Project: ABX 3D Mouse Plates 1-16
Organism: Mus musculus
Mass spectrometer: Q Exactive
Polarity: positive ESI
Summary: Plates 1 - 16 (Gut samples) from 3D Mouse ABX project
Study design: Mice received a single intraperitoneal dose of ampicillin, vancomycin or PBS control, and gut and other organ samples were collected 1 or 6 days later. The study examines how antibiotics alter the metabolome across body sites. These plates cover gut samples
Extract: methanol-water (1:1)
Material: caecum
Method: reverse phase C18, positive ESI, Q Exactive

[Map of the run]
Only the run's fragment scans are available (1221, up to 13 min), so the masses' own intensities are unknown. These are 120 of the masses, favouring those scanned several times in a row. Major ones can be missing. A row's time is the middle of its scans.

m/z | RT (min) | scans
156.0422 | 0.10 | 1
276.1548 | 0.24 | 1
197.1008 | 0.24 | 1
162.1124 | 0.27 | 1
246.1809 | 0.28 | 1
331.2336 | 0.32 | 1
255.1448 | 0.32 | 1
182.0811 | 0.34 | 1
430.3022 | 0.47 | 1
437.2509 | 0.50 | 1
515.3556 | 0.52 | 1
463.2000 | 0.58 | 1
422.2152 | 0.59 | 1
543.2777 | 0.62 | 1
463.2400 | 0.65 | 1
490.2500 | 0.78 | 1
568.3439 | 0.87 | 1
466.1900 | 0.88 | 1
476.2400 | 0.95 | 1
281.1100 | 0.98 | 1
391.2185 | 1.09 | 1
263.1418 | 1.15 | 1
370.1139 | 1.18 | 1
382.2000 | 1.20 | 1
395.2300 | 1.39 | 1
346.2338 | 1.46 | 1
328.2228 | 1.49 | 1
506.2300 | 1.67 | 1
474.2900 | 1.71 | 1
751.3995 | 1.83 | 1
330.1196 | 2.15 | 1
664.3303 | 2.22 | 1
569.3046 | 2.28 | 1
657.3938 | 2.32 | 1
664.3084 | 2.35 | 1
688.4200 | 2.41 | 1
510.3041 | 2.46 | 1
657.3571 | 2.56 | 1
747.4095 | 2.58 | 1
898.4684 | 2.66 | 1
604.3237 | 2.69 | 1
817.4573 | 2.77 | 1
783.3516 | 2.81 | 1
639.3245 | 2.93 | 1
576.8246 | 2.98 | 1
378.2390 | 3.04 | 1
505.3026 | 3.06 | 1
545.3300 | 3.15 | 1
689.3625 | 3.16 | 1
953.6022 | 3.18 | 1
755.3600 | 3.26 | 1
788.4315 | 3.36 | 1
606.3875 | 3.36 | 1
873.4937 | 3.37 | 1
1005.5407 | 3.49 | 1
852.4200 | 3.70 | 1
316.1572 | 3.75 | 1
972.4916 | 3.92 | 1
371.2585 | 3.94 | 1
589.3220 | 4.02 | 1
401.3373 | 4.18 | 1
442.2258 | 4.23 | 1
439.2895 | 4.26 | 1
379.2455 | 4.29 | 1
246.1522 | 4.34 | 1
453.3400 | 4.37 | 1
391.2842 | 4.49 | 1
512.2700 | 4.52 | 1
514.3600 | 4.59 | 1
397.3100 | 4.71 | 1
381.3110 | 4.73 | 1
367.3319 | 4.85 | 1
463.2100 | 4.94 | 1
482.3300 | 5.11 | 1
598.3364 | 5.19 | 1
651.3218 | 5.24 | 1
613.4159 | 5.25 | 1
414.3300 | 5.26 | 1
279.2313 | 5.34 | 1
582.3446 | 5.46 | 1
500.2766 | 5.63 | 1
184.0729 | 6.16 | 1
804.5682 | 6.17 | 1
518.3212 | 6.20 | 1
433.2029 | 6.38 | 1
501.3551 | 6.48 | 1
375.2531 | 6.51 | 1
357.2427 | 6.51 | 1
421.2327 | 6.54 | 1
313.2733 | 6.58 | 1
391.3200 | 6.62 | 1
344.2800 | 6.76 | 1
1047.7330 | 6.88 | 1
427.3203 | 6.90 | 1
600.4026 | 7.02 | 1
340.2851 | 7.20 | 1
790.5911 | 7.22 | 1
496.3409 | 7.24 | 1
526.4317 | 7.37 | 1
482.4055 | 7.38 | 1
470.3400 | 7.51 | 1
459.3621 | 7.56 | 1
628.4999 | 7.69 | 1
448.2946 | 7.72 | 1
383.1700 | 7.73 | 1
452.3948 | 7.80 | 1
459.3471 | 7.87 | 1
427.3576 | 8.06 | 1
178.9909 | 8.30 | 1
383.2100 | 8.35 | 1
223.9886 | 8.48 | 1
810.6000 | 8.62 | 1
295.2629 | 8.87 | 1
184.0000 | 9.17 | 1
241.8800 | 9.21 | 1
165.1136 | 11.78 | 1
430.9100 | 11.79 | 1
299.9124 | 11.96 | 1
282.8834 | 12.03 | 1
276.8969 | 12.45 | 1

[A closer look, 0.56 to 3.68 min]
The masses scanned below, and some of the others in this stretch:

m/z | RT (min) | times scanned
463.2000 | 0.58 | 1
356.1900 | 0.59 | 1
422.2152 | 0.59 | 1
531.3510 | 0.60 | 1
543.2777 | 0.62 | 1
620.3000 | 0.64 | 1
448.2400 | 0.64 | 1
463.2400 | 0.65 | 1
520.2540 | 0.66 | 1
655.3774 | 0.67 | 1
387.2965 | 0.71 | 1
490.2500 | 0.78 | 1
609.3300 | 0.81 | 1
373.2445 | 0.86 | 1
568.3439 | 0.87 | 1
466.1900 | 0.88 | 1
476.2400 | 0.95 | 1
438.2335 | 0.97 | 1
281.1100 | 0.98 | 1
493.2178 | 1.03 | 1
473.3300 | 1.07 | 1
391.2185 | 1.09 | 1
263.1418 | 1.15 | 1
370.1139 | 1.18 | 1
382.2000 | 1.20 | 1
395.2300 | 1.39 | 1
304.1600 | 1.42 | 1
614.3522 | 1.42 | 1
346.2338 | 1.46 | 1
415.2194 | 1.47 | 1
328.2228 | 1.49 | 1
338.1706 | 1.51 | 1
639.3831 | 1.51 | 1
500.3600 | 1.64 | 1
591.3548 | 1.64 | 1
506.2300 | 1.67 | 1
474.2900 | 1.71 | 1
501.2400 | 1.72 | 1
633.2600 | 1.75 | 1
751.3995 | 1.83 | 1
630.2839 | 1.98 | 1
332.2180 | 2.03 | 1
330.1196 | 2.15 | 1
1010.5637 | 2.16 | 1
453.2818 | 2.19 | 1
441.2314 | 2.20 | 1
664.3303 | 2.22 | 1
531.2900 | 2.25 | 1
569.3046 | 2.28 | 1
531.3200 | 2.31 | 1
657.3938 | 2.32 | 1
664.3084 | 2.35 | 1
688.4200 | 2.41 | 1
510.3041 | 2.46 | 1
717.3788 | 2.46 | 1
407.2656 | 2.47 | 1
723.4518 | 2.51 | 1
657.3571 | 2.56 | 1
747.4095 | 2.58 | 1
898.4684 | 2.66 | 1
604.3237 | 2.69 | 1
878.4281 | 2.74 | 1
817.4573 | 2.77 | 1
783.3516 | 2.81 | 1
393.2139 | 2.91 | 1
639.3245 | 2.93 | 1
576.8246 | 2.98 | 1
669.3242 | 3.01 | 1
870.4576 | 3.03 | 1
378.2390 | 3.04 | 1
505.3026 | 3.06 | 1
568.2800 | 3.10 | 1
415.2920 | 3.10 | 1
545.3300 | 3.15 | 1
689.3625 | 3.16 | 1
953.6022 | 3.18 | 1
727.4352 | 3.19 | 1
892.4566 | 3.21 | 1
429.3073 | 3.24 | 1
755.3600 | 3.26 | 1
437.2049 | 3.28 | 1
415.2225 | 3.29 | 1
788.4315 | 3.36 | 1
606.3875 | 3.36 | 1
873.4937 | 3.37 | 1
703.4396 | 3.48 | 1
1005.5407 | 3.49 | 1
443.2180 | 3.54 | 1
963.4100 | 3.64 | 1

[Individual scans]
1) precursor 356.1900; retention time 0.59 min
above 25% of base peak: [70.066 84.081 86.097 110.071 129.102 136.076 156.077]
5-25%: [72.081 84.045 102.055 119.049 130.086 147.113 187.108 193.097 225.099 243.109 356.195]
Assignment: By mass alone: 156.077 C6H10N3O2+, 147.113 C6H15N2O2+, 136.076 C8H10NO+, 130.086 C6H12NO2+, 110.071 C5H8N3+, 102.055 C4H8NO2+, 86.097 C5H12N+, 84.081 C5H10N+, 84.045 C4H6NO+, 72.081 C4H10N+, 70.066 C4H8N+. Commonly read as 136.076 (tyrosine immonium), 110.071 (histidine immonium), 86.097 (leucine or isoleucine immonium), though other structures fit.

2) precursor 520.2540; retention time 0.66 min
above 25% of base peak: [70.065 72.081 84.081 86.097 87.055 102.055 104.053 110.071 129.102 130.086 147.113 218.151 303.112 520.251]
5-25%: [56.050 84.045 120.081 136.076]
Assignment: By mass alone: 147.113 C6H15N2O2+, 136.076 C8H10NO+, 130.086 C6H12NO2+, 120.081 C8H10N+, 110.071 C5H8N3+, 102.055 C4H8NO2+, 87.055 C3H7N2O+, 86.097 C5H12N+, 84.081 C5H10N+, 84.045 C4H6NO+, 72.081 C4H10N+, 70.065 C4H8N+, 56.050 C3H6N+. Commonly read as 136.076 (tyrosine immonium), 120.081 (phenylalanine immonium), 110.071 (histidine immonium), though other structures fit.

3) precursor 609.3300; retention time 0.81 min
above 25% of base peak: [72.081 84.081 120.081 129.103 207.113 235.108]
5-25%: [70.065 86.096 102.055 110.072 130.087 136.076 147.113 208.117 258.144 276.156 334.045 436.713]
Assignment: By mass alone: 147.113 C6H15N2O2+, 136.076 C8H10NO+, 130.087 C6H12NO2+, 120.081 C8H10N+, 110.072 C5H8N3+, 102.055 C4H8NO2+, 86.096 C5H12N+, 84.081 C5H10N+, 72.081 C4H10N+, 70.065 C4H8N+. Commonly read as 120.081 (phenylalanine immonium), 84.081 (lysine or pipecolate immonium), 70.065 (proline immonium), though other structures fit.

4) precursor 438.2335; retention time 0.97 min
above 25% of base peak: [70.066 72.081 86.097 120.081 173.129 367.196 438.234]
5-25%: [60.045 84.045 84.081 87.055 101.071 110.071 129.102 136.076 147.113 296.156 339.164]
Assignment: By mass alone: 173.129 C8H17N2O2+, 147.113 C6H15N2O2+, 136.076 C8H10NO+, 120.081 C8H10N+, 110.071 C5H8N3+, 101.071 C4H9N2O+, 87.055 C3H7N2O+, 86.097 C5H12N+, 84.081 C5H10N+, 84.045 C4H6NO+, 72.081 C4H10N+, 70.066 C4H8N+, 60.045 C2H6NO+. Commonly read as 136.076 (tyrosine immonium), 120.081 (phenylalanine immonium), 110.071 (histidine immonium), though other structures fit.

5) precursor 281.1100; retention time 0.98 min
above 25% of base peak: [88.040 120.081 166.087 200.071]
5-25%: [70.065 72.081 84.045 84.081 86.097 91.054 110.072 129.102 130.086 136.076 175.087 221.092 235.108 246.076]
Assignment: By mass alone: 136.076 C8H10NO+, 130.086 C6H12NO2+, 120.081 C8H10N+, 91.054 C7H7+, 88.040 C3H6NO2+, 86.097 C5H12N+, 84.081 C5H10N+, 84.045 C4H6NO+, 72.081 C4H10N+, 70.065 C4H8N+. Commonly read as 120.081 (phenylalanine immonium), 86.097 (leucine or isoleucine immonium), 70.065 (proline immonium), though other structures fit.

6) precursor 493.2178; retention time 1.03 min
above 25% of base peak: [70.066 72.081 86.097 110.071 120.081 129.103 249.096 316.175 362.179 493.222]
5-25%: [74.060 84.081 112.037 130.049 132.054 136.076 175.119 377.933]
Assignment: C20H34N6NaO5S+; most likely C20H34N6O5S as [M+Na]+. No structure assigned. Estimated probability 0.81. Class: Polypeptides.
Ranked candidates for C20H34N6O5S [M+Na]+:
CCC(C)C(NC(=O)C(C)NC(=O)C(N)Cc1cnc[nH]1)C(=O)NC(CCSC)C(=O)O (in silico) 7%
CSCCC(NC(=O)C(CC(C)C)NC(=O)C(C)NC(=O)C(N)Cc1cnc[nH]1)C(=O)O (in silico) 4%
something else 89%
Assigned peaks:
70.066 C4H8N+
72.081 C4H10N+
74.060 C3H8NO+
84.081 C5H10N+
86.097 C5H12N+
110.071 C5H8N3+
112.037 C3H7NNaO2+
120.081 C8H10N+
130.049 C5H8NO3+
132.054 C5H7N3Na+
136.076 C8H10NO+
175.119 C6H15N4O2+
249.096 C9H14N4NaO3+
316.175 C14H23N5NaO2+ (C6H11NO3S lost)
362.179 C15H25N5NaO4+ (C5H9NOS lost)
493.222 C20H34N6NaO5S+ (precursor)

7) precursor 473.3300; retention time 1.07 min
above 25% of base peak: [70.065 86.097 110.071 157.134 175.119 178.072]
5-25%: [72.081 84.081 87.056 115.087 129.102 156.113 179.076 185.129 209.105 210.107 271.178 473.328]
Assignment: By mass alone: 157.134 C8H17N2O+, 156.113 C7H14N3O+, 115.087 C5H11N2O+, 110.071 C5H8N3+, 87.056 C3H7N2O+, 86.097 C5H12N+, 84.081 C5H10N+, 72.081 C4H10N+, 70.065 C4H8N+. Commonly read as 110.071 (histidine immonium), 86.097 (leucine or isoleucine immonium), 84.081 (lysine or pipecolate immonium), though other structures fit.

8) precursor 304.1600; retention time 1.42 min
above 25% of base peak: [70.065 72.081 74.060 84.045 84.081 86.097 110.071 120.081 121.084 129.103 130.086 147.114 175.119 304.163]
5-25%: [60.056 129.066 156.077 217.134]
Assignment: C11H22N5O5+; most likely C11H21N5O5 as [M+H]+. No structure assigned. Estimated probability 0.71. Class: Carboxylic acids and derivatives.
Assigned peaks:
70.065 C4H8N+
72.081 C4H10N+
74.060 C3H8NO+
84.045 C4H6NO+
84.081 C5H10N+
86.097 C5H12N+
110.071 C5H8N3+ (C6H14N2O5 lost)
120.081 C8H10N+ (C3H12N4O5 lost)
129.066 C5H9N2O2+ (C6H13N3O3 lost)
130.086 C6H12NO2+ (C5H10N4O3 lost)
147.114 C6H15N2O2+ (C5H7N3O3 lost)
156.077 C6H10N3O2+ (C5H12N2O3 lost)
175.119 C6H15N4O2+ (C5H7NO3 lost)
304.163 C11H22N5O5+ (precursor)

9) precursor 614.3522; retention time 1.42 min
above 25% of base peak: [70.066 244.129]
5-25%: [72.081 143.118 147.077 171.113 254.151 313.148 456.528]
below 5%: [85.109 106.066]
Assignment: C27H48N7O9+; most likely C27H47N7O9 as [M+H]+. No structure assigned. Estimated probability 0.87.
Assigned peaks:
70.066 C4H8N+
72.081 C4H10N+
106.066 C7H8N+
143.118 C7H15N2O+
147.077 C5H11N2O3+
171.113 C8H15N2O2+
244.129 C10H18N3O4+

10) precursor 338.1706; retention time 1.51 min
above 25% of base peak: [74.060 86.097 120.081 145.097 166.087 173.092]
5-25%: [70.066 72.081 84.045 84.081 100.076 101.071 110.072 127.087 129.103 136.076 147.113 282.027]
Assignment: [M+H]+ of C16H23N3O5; a weak lead is Thr-Ala-Phe, CC(NC(=O)C(N)C(C)O)C(=O)NC(Cc1ccccc1)C(=O)O or something close to it. Estimated probability 0.52.
Ranked candidates for C16H23N3O5 [M+H]+:
Thr-Ala-Phe, CC(NC(=O)C(N)C(C)O)C(=O)NC(Cc1ccccc1)C(=O)O 27%
Ala-Thr-Phe, CC(N)C(=O)NC(C(=O)NC(Cc1ccccc1)C(=O)O)C(C)O 5%
something else 68%
Assigned peaks:
70.066 C4H8N+
72.081 C4H10N+
74.060 C3H8NO+
84.045 C4H6NO+
84.081 C5H10N+
86.097 C5H12N+
100.076 C5H10NO+
101.071 C4H9N2O+
110.072 C5H8N3+
120.081 C8H10N+
127.087 C6H11N2O+
136.076 C8H10NO+
145.097 C6H13N2O2+ (C10H11NO3 lost)
147.113 C6H15N2O2+ (C10H9NO3 lost)
166.087 C9H12NO2+ (C7H12N2O3 lost)
173.092 C7H13N2O3+ (C9H11NO2 lost)

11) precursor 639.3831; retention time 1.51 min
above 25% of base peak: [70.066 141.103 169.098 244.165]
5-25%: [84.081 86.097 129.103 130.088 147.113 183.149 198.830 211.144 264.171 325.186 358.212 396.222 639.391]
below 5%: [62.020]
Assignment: [M+H]+ of C29H50N8O8; a weak lead is CC(C)CC(NC(=O)C1CCCN1C(=O)C(C)N)C(=O)NC(CC(N)=O)C(=O)N1CCCC1C(=O)NC(CCCCN)C(=O)O or something close to it. Estimated probability 0.52. Class: Peptidomimetics.
Ranked candidates for C29H50N8O8 [M+H]+:
CC(C)CC(NC(=O)C1CCCN1C(=O)C(C)N)C(=O)NC(CC(N)=O)C(=O)N1CCCC1C(=O)NC(CCCCN)C(=O)O 28%
something else 72%
Assigned peaks:
70.066 C4H8N+
84.081 C5H10N+
86.097 C5H12N+
141.103 C7H13N2O+
147.113 C6H15N2O2+
169.098 C8H13N2O2+
183.149 C10H19N2O+
211.144 C11H19N2O2+
244.165 C11H22N3O3+
264.171 C14H22N3O2+

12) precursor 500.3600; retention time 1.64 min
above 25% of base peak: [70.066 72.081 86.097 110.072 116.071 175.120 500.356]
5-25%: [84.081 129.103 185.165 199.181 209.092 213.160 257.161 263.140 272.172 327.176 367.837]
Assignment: Tentative formulas, best first: C28H46N5O3+ 0.09. By mass alone: 116.071 C5H10NO2+, 110.072 C5H8N3+, 86.097 C5H12N+, 84.081 C5H10N+, 72.081 C4H10N+, 70.066 C4H8N+. Commonly read as 110.072 (histidine immonium), 86.097 (leucine or isoleucine immonium), 70.066 (proline immonium), though other structures fit.

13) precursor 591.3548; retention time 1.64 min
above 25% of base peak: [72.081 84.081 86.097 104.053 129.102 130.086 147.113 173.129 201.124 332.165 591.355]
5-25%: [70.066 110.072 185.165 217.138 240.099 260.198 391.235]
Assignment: By mass alone: 173.129 C8H17N2O2+, 147.113 C6H15N2O2+, 130.086 C6H12NO2+, 110.072 C5H8N3+, 86.097 C5H12N+, 84.081 C5H10N+, 72.081 C4H10N+, 70.066 C4H8N+. Commonly read as 86.097 (leucine or isoleucine immonium), 84.081 (lysine or pipecolate immonium), 70.066 (proline immonium), though other structures fit.

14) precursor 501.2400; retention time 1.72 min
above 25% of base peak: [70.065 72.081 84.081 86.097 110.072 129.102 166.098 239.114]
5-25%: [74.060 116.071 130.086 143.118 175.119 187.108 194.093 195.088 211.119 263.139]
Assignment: Tentative formulas, best first: C18H37N4O12+ 0.42. By mass alone: 166.098 C8H12N3O+, 130.086 C6H12NO2+, 116.071 C5H10NO2+, 110.072 C5H8N3+, 86.097 C5H12N+, 84.081 C5H10N+, 74.060 C3H8NO+, 72.081 C4H10N+, 70.065 C4H8N+. Commonly read as 110.072 (histidine immonium), 86.097 (leucine or isoleucine immonium), 84.081 (lysine or pipecolate immonium), though other structures fit.

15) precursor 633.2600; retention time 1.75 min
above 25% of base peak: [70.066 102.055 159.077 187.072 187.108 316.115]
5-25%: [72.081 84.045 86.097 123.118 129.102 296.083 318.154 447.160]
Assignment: Tentative formulas, best first: C26H41N4O14+ 0.16. By mass alone: 159.077 C6H11N2O3+, 123.118 C9H15+, 102.055 C4H8NO2+, 86.097 C5H12N+, 84.045 C4H6NO+, 72.081 C4H10N+, 70.066 C4H8N+. Commonly read as 70.066 (proline immonium), though other structures fit.

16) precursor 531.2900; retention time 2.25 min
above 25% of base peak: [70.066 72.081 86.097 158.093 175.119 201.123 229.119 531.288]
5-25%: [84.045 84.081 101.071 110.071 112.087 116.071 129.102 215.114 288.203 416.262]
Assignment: Tentative composition C21H39N8O8+. Estimated probability 0.62.
Assigned peaks:
70.066 C4H8N+
72.081 C4H10N+
84.045 C4H6NO+
84.081 C5H10N+
86.097 C5H12N+
101.071 C4H9N2O+
110.071 C5H8N3+
112.087 C5H10N3+
116.071 C5H10NO2+
158.093 C6H12N3O2+
175.119 C6H15N4O2+
201.123 C9H17N2O3+
215.114 C8H15N4O3+
229.119 C10H17N2O4+
288.203 C12H26N5O3+
416.262 C17H34N7O5+ (C4H5NO3 lost)
531.288 C21H39N8O8+ (precursor)

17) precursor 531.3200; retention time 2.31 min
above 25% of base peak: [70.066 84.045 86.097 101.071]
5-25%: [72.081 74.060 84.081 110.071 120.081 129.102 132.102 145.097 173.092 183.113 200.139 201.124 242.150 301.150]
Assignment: By mass alone: 173.092 C7H13N2O3+, 145.097 C6H13N2O2+, 132.102 C6H14NO2+, 120.081 C8H10N+, 110.071 C5H8N3+, 101.071 C4H9N2O+, 86.097 C5H12N+, 84.081 C5H10N+, 84.045 C4H6NO+, 74.060 C3H8NO+, 72.081 C4H10N+, 70.066 C4H8N+. Commonly read as 120.081 (phenylalanine immonium), 86.097 (leucine or isoleucine immonium), 84.081 (lysine or pipecolate immonium), though other structures fit.

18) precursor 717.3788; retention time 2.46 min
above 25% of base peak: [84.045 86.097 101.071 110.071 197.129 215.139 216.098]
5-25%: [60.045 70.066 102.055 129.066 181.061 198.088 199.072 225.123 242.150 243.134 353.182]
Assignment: By mass alone: 129.066 C5H9N2O2+, 110.071 C5H8N3+, 102.055 C4H8NO2+, 101.071 C4H9N2O+, 86.097 C5H12N+, 84.045 C4H6NO+, 70.066 C4H8N+, 60.045 C2H6NO+. Commonly read as 110.071 (histidine immonium), 86.097 (leucine or isoleucine immonium), 84.045 (glutamate or glutamine fragment), though other structures fit.

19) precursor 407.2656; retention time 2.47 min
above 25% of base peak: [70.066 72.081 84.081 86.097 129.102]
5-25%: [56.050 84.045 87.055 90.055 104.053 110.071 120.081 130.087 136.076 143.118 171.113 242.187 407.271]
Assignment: C21H35N4O4+; most likely C21H34N4O4 as [M+H]+. No structure assigned. Estimated probability 0.96. Class: Polypeptides.
Ranked candidates for C21H34N4O4 [M+H]+:
Lys-Leu-Phe, CC(C)CC(NC(=O)C(N)CCCCN)C(=O)NC(Cc1ccccc1)C(=O)O 17%
Lys-Ile-Phe, CCC(C)C(NC(=O)C(N)CCCCN)C(=O)NC(Cc1ccccc1)C(=O)O 12%
Leu-Lys-Phe, CC(C)CC(N)C(=O)NC(CCCCN)C(=O)NC(Cc1ccccc1)C(=O)O 5%
something else 66%
Assigned peaks:
56.050 C3H6N+
70.066 C4H8N+
72.081 C4H10N+
84.045 C4H6NO+
84.081 C5H10N+
86.097 C5H12N+
87.055 C3H7N2O+
90.055 C3H8NO2+
110.071 C5H8N3+
120.081 C8H10N+
130.087 C6H12NO2+
136.076 C8H10NO+
143.118 C7H15N2O+
171.113 C8H15N2O2+
242.187 C12H24N3O2+ (C9H11NO2 lost)
407.271 C21H35N4O4+ (precursor)

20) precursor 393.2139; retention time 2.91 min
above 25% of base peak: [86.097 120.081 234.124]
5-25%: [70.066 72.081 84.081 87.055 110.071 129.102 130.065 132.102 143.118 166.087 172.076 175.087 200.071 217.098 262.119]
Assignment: [M+H]+ of C19H28N4O5; a weak lead is Asn-Phe-Leu, CC(C)CC(NC(=O)C(Cc1ccccc1)NC(=O)C(N)CC(N)=O)C(=O)O or something close to it. Estimated probability 0.53. Class: Polypeptides.
Ranked candidates for C19H28N4O5 [M+H]+:
Asn-Phe-Leu, CC(C)CC(NC(=O)C(Cc1ccccc1)NC(=O)C(N)CC(N)=O)C(=O)O 32%
Asn-Phe-Ile, CCC(C)C(NC(=O)C(Cc1ccccc1)NC(=O)C(N)CC(N)=O)C(=O)O 9%
something else 59%
Assigned peaks:
70.066 C4H8N+
72.081 C4H10N+
84.081 C5H10N+
86.097 C5H12N+
87.055 C3H7N2O+
110.071 C5H8N3+
120.081 C8H10N+
130.065 C9H8N+
132.102 C6H14NO2+
143.118 C7H15N2O+
166.087 C9H12NO2+
172.076 C11H10NO+
175.087 C10H11N2O+
200.071 C12H10NO2+ (C7H19N3O3 lost)
217.098 C12H13N2O2+ (C7H16N2O3 lost)
234.124 C12H16N3O2+ (C7H13NO3 lost)
262.119 C13H16N3O3+ (C6H13NO2 lost)

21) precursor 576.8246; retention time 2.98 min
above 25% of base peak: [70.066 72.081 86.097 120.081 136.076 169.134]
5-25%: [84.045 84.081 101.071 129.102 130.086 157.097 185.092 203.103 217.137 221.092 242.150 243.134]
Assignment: By mass alone: 169.134 C9H17N2O+, 157.097 C7H13N2O2+, 136.076 C8H10NO+, 130.086 C6H12NO2+, 120.081 C8H10N+, 101.071 C4H9N2O+, 86.097 C5H12N+, 84.081 C5H10N+, 84.045 C4H6NO+, 72.081 C4H10N+, 70.066 C4H8N+. Commonly read as 136.076 (tyrosine immonium), 120.081 (phenylalanine immonium), 86.097 (leucine or isoleucine immonium), though other structures fit.

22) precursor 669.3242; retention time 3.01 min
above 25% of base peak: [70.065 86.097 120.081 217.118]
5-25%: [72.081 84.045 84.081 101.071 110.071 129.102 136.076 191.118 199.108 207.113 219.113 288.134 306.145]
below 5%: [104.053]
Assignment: C33H45N6O9+; most likely C33H44N6O9 as [M+H]+. No structure assigned. Estimated probability 0.98. Class: Carboxylic acids and derivatives.
Ranked candidates for C33H44N6O9 [M+H]+:
CC(NC(=O)C(N)Cc1ccccc1)C(=O)NC(CO)C(=O)NC(Cc1ccccc1)C(=O)N1CCCC1C(=O)NC(C(=O)O)C(C)O (in silico) 17%
something else 83%
Assigned peaks:
70.065 C4H8N+
72.081 C4H10N+
84.045 C4H6NO+
84.081 C5H10N+
86.097 C5H12N+
101.071 C4H9N2O+
110.071 C5H8N3+
120.081 C8H10N+
136.076 C8H10NO+
191.118 C11H15N2O+
199.108 C9H15N2O3+
207.113 C11H15N2O2+
217.118 C9H17N2O4+
219.113 C12H15N2O2+
288.134 C15H18N3O3+
306.145 C15H20N3O4+

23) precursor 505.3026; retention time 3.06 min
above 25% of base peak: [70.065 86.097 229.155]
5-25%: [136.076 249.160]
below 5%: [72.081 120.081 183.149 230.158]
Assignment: [M+H]+ of C26H40N4O6; a weak lead is CCC(C)C(NC(=O)C1CCCN1C(=O)C(NC(=O)C(N)Cc1ccc(O)cc1)C(C)CC)C(=O)O or something close to it. Estimated probability 0.53.
Assigned peaks:
70.065 C4H8N+
72.081 C4H10N+
86.097 C5H12N+
136.076 C8H10NO+
183.149 C10H19N2O+
229.155 C11H21N2O3+
249.160 C14H21N2O2+

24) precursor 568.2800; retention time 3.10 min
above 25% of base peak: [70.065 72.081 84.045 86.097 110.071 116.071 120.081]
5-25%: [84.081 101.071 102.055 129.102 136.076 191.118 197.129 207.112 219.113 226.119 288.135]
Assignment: Tentative formulas, best first: C34H38N3O5+ 0.21. By mass alone: 136.076 C8H10NO+, 120.081 C8H10N+, 116.071 C5H10NO2+, 110.071 C5H8N3+, 102.055 C4H8NO2+, 101.071 C4H9N2O+, 86.097 C5H12N+, 84.081 C5H10N+, 84.045 C4H6NO+, 72.081 C4H10N+, 70.065 C4H8N+. Commonly read as 136.076 (tyrosine immonium), 120.081 (phenylalanine immonium), 110.071 (histidine immonium), though other structures fit.

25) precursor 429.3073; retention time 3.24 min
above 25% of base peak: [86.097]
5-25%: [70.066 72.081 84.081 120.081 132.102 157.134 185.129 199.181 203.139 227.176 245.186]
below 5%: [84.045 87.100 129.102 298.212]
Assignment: C21H41N4O5+; most likely C21H40N4O5 as [M+H]+. No structure assigned. Estimated probability 0.99. Class: Polypeptides.
Assigned peaks:
70.066 C4H8N+
72.081 C4H10N+
84.081 C5H10N+
86.097 C5H12N+
120.081 C8H10N+
132.102 C6H14NO2+
157.134 C8H17N2O+
185.129 C9H17N2O2+
199.181 C11H23N2O+
203.139 C9H19N2O3+
227.176 C12H23N2O2+
245.186 C12H25N2O3+ (C9H16N2O2 lost)
298.212 C15H28N3O3+ (C6H13NO2 lost)

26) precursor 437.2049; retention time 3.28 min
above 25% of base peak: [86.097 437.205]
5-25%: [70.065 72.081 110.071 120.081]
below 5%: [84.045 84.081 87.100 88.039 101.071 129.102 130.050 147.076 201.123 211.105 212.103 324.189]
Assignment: C23H30N2NaO5+; most likely C23H30N2O5 as [M+Na]+. No structure assigned. Estimated probability 0.93. Class: Phenols. Another ion of the same compound would help confirm this.
Assigned peaks:
70.065 C4H8N+
72.081 C4H10N+
84.045 C4H6NO+
84.081 C5H10N+
86.097 C5H12N+
88.039 C3H6NO2+
120.081 C8H10N+
130.050 C5H8NO3+
147.076 C5H11N2O3+
201.123 C9H17N2O3+
211.105 C8H16N2NaO3+
437.205 C23H30N2NaO5+ (precursor)

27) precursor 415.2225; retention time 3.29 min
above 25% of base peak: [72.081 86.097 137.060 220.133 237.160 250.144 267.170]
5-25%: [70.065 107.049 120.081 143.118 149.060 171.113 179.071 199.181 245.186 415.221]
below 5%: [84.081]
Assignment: Appears at about the same time as scan 26, and the two masses fit one molecule, C23H30N2O5, as [M+Na]+ there and [M+H]+ here. So this ion is probably C23H31N2O5+.
Ranked candidates for C23H30N2O5 [M+H]+:
COc1cc(CCC(=O)NCCCCNC(=O)CCc2ccc(O)cc2)ccc1O (in silico) 21%
something else 79%
Assigned peaks:
70.065 C4H8N+
72.081 C4H10N+
84.081 C5H10N+
86.097 C5H12N+
107.049 C7H7O+
120.081 C8H10N+
137.060 C8H9O2+
143.118 C7H15N2O+
149.060 C9H9O2+
171.113 C8H15N2O2+
179.071 C10H11O3+
199.181 C11H23N2O+
220.133 C13H18NO2+ (C10H13NO3 lost)
237.160 C13H21N2O2+ (C10H10O3 lost)
245.186 C12H25N2O3+ (C11H6O2 lost)
250.144 C14H20NO3+ (C9H11NO2 lost)
267.170 C14H23N2O3+ (C9H8O2 lost)
415.221 C23H31N2O5+ (precursor)

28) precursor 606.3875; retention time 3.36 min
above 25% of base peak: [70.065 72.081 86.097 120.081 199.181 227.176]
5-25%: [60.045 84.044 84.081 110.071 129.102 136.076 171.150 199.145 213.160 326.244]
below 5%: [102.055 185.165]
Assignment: Tentative formulas, best first: C31H52N5O7+ 0.11. By mass alone: 171.150 C9H19N2O+, 136.076 C8H10NO+, 120.081 C8H10N+, 110.071 C5H8N3+, 86.097 C5H12N+, 84.081 C5H10N+, 84.044 C4H6NO+, 72.081 C4H10N+, 70.065 C4H8N+, 60.045 C2H6NO+. Commonly read as 120.081 (phenylalanine immonium), 86.097 (leucine or isoleucine immonium), 70.065 (proline immonium), though other structures fit.

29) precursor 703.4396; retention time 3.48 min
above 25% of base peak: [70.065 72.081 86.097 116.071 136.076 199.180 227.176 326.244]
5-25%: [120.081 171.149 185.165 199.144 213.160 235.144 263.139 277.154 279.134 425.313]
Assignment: C36H59N6O8+; most likely C36H58N6O8 as [M+H]+. No structure assigned. Estimated probability 0.92. Class: Carboxylic acids and derivatives.
Ranked candidates for C36H58N6O8 [M+H]+:
CC(C)CC(N)C(=O)NC(CC(C)C)C(=O)NC(C(=O)NC(C(=O)NC(Cc1ccc(O)cc1)C(=O)N1CCCC1C(=O)O)C(C)C)C(C)C (in silico) 14%
something else 86%
Assigned peaks:
70.065 C4H8N+
72.081 C4H10N+
86.097 C5H12N+
116.071 C5H10NO2+
120.081 C8H10N+
136.076 C8H10NO+
171.149 C9H19N2O+
185.165 C10H21N2O+
199.144 C10H19N2O2+
199.180 C11H23N2O+
213.160 C11H21N2O2+
227.176 C12H23N2O2+
235.144 C13H19N2O2+
263.139 C14H19N2O3+
277.154 C15H21N2O3+
279.134 C14H19N2O4+
326.244 C17H32N3O3+

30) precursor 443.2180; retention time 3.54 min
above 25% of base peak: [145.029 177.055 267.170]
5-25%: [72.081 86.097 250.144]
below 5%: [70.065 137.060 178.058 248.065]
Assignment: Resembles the [M+H]+ spectrum of Diferuloyl putrescine (COc1cc(C=CC(=O)NCCCCNC(=O)C=Cc2ccc(O)c(OC)c2)ccc1O, m/z 441.2020); the precursor differs by +H2. Formula C24H30N2O6, [M+H]+. Suggests two more hydrogens (a reduced form). The scaffold is a hypothesis.
Assigned peaks:
145.029 C9H5O2+
177.055 C10H9O3+
250.144 C14H20NO3+ (C10H11NO3 lost)
267.170 C14H23N2O3+ (C10H8O3 lost)

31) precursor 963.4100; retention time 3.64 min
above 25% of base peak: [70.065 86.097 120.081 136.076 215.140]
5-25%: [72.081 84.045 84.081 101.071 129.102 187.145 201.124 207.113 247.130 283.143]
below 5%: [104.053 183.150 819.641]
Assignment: C46H59N8O15+; most likely C46H58N8O15 as [M+H]+. No structure assigned. Estimated probability 0.93. Class: Polypeptides.
Assigned peaks:
70.065 C4H8N+
72.081 C4H10N+
84.045 C4H6NO+
84.081 C5H10N+
86.097 C5H12N+
101.071 C4H9N2O+
120.081 C8H10N+
136.076 C8H10NO+
183.150 C10H19N2O+
187.145 C9H19N2O2+
201.124 C9H17N2O3+
207.113 C11H15N2O2+
215.140 C10H19N2O3+
247.130 C11H15N6O+

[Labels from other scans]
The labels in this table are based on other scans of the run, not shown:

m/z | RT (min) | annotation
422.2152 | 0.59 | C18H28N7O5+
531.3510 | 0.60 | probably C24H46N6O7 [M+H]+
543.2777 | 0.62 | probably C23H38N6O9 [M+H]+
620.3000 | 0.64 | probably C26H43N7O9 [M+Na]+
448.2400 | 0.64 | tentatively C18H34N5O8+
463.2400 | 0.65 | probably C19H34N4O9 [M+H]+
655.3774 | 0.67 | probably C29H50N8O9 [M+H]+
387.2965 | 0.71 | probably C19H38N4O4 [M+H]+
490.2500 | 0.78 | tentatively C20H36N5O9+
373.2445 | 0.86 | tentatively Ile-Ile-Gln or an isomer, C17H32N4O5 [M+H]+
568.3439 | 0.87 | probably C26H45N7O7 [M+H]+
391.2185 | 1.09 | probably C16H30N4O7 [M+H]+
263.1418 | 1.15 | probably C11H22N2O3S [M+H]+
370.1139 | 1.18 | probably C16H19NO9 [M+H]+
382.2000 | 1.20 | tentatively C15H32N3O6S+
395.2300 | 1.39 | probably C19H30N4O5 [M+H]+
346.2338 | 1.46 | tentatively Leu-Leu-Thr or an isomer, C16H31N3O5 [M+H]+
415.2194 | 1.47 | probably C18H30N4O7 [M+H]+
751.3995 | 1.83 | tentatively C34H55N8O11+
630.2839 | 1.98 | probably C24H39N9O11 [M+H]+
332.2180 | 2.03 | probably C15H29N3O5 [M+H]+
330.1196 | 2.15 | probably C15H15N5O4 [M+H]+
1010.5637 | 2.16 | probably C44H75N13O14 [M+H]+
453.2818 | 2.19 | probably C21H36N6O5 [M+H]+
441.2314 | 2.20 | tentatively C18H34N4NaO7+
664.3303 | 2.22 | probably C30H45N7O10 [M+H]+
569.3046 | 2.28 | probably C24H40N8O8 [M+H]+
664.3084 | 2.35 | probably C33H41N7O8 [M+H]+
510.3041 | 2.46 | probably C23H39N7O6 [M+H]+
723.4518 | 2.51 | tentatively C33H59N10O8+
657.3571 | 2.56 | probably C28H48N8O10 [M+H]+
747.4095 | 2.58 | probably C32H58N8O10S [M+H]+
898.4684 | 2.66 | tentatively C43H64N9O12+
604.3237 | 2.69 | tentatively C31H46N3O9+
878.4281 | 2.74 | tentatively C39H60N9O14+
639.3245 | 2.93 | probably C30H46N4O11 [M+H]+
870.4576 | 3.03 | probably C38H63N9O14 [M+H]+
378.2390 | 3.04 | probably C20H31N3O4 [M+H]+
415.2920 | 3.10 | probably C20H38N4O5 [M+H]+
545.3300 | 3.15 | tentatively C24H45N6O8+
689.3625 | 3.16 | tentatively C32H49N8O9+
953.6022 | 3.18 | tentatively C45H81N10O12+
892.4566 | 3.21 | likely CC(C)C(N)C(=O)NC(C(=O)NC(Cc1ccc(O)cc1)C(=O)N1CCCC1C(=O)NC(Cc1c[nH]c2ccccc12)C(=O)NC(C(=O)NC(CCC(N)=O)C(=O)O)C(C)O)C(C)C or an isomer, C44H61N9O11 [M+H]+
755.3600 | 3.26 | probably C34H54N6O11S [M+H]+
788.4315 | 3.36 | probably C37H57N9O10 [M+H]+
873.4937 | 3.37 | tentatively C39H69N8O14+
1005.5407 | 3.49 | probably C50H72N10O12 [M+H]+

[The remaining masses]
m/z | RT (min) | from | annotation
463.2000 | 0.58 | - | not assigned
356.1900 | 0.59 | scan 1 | not assigned
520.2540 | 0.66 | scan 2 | not assigned
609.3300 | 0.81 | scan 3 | not assigned
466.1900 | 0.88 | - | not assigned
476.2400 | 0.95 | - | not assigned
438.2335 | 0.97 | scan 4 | not assigned
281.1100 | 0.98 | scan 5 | not assigned
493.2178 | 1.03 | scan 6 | probably C20H34N6O5S [M+Na]+
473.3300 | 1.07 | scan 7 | not assigned
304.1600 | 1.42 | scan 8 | probably C11H21N5O5 [M+H]+
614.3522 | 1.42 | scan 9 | probably C27H47N7O9 [M+H]+
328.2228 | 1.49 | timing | probably [M+H-H2O]+ of the molecule that gives 346.2338 (tentatively Leu-Leu-Thr or an isomer)
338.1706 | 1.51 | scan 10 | tentatively Thr-Ala-Phe or an isomer, C16H23N3O5 [M+H]+
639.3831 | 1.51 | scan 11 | tentatively CC(C)CC(NC(=O)C1CCCN1C(=O)C(C)N)C(=O)NC(CC(N)=O)C(=O)N1CCCC1C(=O)NC(CCCCN)C(=O)O or an isomer, C29H50N8O8 [M+H]+
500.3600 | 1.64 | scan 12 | not assigned
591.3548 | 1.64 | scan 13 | not assigned
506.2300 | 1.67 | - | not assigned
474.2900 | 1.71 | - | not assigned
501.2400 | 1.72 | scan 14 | not assigned
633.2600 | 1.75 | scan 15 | not assigned
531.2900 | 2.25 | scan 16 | tentatively C21H39N8O8+
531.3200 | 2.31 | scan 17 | not assigned
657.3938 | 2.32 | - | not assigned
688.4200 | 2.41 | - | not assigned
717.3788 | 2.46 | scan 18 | not assigned
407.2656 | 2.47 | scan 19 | probably C21H34N4O4 [M+H]+
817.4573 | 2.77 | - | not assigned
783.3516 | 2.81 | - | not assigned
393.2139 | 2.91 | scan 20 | tentatively Asn-Phe-Leu or an isomer, C19H28N4O5 [M+H]+
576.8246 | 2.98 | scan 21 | not assigned
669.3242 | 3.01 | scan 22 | probably C33H44N6O9 [M+H]+
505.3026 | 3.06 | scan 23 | tentatively CCC(C)C(NC(=O)C1CCCN1C(=O)C(NC(=O)C(N)Cc1ccc(O)cc1)C(C)CC)C(=O)O or an isomer, C26H40N4O6 [M+H]+
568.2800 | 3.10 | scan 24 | not assigned
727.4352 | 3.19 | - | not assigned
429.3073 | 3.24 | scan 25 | probably C21H40N4O5 [M+H]+
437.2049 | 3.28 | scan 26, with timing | probably [M+Na]+ of the molecule that gives 415.2225 (C23H30N2O5)
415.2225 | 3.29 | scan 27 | probably C23H30N2O5 [M+H]+
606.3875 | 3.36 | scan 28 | not assigned
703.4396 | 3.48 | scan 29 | probably C36H58N6O8 [M+H]+
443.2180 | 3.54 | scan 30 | probably C24H30N2O6 [M+H]+
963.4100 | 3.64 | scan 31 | probably C46H58N8O15 [M+H]+

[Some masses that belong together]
- At 1.46 min, 2 masses probably come from one molecule, tentatively Leu-Leu-Thr or an isomer (C16H31N3O5): 346.2338 [M+H]+ and 328.2228 [M+H-H2O]+.
- At 3.29 min, 2 masses probably come from one molecule, C23H30N2O5: 415.2225 [M+H]+ and 437.2049 [M+Na]+.